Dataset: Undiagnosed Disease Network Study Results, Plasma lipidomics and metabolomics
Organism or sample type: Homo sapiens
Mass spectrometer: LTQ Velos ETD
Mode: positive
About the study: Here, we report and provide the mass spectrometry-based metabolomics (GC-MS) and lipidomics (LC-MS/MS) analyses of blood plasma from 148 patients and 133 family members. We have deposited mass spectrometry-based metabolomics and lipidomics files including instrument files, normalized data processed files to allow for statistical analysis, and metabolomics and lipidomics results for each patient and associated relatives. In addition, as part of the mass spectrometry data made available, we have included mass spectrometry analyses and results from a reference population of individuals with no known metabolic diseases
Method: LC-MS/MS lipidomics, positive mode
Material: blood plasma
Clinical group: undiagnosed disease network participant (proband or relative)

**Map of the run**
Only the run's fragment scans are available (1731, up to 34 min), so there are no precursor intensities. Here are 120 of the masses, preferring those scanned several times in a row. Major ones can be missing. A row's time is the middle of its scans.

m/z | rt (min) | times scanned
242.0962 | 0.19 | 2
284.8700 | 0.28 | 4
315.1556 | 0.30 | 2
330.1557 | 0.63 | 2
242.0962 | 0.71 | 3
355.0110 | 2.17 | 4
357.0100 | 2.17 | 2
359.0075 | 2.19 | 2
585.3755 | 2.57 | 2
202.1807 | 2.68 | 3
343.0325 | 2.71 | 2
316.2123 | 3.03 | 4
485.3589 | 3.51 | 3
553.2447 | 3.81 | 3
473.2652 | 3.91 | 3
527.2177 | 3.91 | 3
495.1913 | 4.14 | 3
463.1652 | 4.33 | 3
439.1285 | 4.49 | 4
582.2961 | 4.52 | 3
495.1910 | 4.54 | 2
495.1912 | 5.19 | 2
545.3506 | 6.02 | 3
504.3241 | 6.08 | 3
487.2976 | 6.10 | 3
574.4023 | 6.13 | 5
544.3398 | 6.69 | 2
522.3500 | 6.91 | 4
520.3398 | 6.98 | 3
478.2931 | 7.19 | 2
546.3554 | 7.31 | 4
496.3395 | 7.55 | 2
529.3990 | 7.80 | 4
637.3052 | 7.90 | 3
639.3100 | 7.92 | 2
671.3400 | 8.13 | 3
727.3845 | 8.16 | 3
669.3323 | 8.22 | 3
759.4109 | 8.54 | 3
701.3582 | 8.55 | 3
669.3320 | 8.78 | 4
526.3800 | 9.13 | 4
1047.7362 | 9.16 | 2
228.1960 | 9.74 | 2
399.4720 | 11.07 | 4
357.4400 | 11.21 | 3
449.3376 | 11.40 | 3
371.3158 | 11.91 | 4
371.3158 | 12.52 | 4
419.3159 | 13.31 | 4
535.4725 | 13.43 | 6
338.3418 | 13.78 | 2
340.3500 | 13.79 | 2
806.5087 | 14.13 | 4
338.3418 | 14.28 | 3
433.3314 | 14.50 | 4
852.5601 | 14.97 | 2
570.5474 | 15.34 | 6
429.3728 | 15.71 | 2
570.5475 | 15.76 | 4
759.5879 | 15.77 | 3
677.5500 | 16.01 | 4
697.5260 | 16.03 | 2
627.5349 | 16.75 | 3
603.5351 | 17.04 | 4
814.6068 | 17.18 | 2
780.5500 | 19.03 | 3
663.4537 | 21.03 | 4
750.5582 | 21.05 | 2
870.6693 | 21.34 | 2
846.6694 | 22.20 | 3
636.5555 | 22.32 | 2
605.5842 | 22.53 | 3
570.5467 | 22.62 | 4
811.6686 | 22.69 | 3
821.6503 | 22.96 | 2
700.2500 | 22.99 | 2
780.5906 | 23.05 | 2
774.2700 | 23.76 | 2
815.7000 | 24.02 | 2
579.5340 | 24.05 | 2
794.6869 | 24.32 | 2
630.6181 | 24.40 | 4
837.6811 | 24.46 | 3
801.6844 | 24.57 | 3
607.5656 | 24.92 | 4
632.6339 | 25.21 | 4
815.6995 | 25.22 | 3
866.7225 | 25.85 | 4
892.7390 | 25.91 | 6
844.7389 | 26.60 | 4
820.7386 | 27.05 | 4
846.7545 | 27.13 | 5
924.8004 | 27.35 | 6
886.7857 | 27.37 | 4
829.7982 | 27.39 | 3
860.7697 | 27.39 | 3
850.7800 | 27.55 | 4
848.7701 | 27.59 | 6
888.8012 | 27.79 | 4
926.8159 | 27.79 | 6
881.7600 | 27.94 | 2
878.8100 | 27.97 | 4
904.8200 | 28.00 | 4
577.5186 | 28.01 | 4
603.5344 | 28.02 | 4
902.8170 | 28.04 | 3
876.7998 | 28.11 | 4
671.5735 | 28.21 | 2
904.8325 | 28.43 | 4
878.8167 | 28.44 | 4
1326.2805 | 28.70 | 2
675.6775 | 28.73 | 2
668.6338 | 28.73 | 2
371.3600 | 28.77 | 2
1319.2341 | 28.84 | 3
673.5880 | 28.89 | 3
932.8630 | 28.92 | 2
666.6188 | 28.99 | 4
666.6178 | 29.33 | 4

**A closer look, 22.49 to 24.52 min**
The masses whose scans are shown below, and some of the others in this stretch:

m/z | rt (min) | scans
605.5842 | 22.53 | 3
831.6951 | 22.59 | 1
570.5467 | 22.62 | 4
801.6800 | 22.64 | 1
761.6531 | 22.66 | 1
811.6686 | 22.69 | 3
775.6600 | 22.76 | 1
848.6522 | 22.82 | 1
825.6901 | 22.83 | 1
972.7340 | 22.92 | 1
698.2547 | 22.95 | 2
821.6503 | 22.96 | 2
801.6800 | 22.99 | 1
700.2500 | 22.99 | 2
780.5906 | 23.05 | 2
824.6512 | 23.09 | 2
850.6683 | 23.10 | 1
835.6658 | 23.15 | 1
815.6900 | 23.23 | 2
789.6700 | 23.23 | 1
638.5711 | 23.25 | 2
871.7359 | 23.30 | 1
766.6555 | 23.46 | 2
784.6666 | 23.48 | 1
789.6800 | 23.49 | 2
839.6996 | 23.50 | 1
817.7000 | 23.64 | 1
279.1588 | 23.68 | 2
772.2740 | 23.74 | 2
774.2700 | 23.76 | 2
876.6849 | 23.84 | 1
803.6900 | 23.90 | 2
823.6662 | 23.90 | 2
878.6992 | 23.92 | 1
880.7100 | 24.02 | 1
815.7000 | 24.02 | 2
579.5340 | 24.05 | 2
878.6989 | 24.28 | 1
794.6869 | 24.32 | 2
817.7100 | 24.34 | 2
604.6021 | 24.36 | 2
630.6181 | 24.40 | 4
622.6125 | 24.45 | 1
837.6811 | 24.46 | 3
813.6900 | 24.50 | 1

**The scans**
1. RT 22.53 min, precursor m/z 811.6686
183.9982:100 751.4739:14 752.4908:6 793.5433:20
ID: Tentative composition C47H92N2O6P+. This scan alone may not settle the call. Much of the strong signal is not assigned to this ion.

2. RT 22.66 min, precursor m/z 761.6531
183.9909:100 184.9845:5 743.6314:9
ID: Tentative composition C43H90N2O6P+. This scan alone may not settle the call.

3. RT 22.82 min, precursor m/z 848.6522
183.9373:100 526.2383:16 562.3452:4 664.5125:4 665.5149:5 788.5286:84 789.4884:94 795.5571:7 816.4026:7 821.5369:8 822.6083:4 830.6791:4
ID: Tentative composition C50H91NO7P+. This scan alone may not settle the call. Much of the strong signal is not assigned to this ion.

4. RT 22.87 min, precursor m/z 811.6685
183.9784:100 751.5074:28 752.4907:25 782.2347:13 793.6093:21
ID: Tentative composition C47H92N2O6P+.

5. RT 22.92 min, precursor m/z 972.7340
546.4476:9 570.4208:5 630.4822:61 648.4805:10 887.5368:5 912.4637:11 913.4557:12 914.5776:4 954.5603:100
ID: The ion is C54H102NO13+. This scan alone may not settle the call. Much of the strong signal is not assigned to this ion.

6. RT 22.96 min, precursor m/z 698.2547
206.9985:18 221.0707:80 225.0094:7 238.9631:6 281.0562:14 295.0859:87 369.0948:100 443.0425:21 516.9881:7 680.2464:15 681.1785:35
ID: Likely siloxane background ion. This scan alone may not settle the call.

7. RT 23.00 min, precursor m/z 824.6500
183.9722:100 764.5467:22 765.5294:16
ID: Tentative composition C48H91NO7P+. This scan alone may not settle the call. Much of the strong signal is not assigned to this ion.

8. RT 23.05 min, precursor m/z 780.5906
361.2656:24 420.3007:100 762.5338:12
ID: Tentative composition C45H83NO7P+. This scan alone may not settle the call.

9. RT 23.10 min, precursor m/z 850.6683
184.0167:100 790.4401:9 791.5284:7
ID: Tentatively the lipid PC O-42:5 (C50H92NO7P, [M+H]+). This scan alone may not settle the call.
Fragment ions: 184.0167: C7H7NO3P+

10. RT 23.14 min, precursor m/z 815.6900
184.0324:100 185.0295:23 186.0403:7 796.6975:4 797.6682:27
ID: Tentative composition C47H94N2O6P+. What was isolated is the M+2 isotope of that ion.

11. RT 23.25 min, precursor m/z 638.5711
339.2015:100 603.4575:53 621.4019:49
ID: Tentative composition C39H76NO5+. This scan alone may not settle the call. Much of the strong signal is not assigned to this ion.

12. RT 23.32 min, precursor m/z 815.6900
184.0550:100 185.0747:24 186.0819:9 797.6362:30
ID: Tentative composition C47H94N2O6P+. What was isolated is the M+2 isotope of that ion.

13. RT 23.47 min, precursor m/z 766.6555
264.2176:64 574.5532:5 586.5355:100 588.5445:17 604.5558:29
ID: The ion is C46H88NO7+. This scan alone may not settle the call.

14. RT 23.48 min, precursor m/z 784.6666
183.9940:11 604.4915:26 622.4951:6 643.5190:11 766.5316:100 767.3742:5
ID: The ion is C46H90NO8+. This scan alone may not settle the call. Much of the strong signal is not assigned to this ion.

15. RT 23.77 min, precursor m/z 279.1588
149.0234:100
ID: C16H23O4+; most likely C16H22O4 as [M+H]+. No structure assigned.
Fragment ions: 149.0234: C8H5O3+
Structure candidates for C16H22O4 [M+H]+, most likely first: Dibutyl phthalate, CCCCOC(=O)c1ccccc1C(=O)OCCCC 27% | Diisobutyl phthalate, CC(C)COC(=O)c1ccccc1C(=O)OCC(C)C 7% | Octyl hydrogen phthalate, CCCCCCCCOC(=O)c1ccccc1C(=O)O 6% | none of these 60%

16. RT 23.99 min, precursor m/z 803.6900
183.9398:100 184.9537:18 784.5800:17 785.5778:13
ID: Tentative composition C46H94N2O6P+. What was isolated is the M+2 isotope of that ion.

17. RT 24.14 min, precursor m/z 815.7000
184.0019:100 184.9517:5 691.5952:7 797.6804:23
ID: Tentative composition C47H96N2O6P+.

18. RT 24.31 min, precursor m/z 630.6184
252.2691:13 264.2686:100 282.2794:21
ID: Tentatively the lipid Cer 42:2;O2 (C42H81NO3, [M+H-H2O]+).
Fragment ions: 282.2794: C18H36NO+ | 264.2686: C18H34N+ | 252.2691: C17H34N+

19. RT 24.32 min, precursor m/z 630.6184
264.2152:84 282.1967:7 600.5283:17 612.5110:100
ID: The ion is C42H80NO2+. This scan alone may not settle the call. Much of the strong signal is not assigned to this ion.

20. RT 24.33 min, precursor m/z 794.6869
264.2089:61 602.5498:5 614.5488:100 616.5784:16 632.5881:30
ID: C48H92NO7+; most likely C48H93NO8 as [M+H-H2O]+. No structure assigned. This scan alone may not settle the call.
Fragment ions: 632.5881: C45H76O+• | 616.5784: C41H76O3+• | 602.5498: C39H72NO3+ | 264.2089: C17H28O2+•

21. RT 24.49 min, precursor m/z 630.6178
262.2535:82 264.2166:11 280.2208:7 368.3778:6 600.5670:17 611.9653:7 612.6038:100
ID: Tentative composition C42H80NO2+.

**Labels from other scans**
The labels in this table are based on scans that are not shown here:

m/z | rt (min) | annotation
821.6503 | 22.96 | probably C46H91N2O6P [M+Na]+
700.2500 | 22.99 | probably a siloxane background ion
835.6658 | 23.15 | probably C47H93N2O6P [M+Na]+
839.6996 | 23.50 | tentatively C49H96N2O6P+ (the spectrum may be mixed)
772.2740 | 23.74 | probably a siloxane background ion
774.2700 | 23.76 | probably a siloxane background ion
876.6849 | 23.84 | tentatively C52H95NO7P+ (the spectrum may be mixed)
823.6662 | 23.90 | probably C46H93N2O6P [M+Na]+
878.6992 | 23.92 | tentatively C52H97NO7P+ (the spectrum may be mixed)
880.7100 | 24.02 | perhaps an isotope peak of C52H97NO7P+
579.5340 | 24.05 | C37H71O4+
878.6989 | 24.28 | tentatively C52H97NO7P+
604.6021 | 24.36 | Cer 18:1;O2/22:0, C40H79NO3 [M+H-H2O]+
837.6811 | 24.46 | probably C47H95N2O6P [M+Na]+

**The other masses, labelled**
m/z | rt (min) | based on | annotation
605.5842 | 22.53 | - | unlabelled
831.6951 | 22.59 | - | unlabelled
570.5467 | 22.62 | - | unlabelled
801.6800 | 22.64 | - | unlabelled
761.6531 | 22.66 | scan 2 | tentatively C43H90N2O6P+
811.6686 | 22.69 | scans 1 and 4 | tentatively C47H92N2O6P+ (the spectrum may be mixed)
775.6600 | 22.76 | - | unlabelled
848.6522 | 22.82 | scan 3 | tentatively C50H91NO7P+ (the spectrum may be mixed)
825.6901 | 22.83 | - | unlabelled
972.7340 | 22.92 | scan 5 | probably C54H102NO13+ (the spectrum may be mixed)
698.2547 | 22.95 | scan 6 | probably a siloxane background ion
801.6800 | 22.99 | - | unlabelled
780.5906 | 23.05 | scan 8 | tentatively C45H83NO7P+
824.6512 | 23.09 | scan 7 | tentatively C48H91NO7P+ (the spectrum may be mixed)
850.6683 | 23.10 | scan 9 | tentatively PC O-42:5, C50H92NO7P [M+H]+
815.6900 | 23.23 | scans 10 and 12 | perhaps an isotope peak of C47H94N2O6P+
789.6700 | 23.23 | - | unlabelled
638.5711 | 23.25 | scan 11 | tentatively C39H76NO5+ (the spectrum may be mixed)
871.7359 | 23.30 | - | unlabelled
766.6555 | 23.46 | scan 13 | probably C46H88NO7+
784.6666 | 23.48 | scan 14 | probably C46H90NO8+ (the spectrum may be mixed)
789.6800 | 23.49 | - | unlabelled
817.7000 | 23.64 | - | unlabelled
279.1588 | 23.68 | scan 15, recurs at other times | probably C16H22O4 [M+H]+ (perhaps background, or a peak's tail)
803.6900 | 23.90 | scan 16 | perhaps an isotope peak of C46H94N2O6P+
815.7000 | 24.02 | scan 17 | tentatively C47H96N2O6P+
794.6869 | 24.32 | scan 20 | probably C48H93NO8 [M+H-H2O]+
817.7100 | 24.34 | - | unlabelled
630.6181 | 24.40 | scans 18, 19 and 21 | tentatively Cer 42:2;O2, C42H81NO3 [M+H-H2O]+
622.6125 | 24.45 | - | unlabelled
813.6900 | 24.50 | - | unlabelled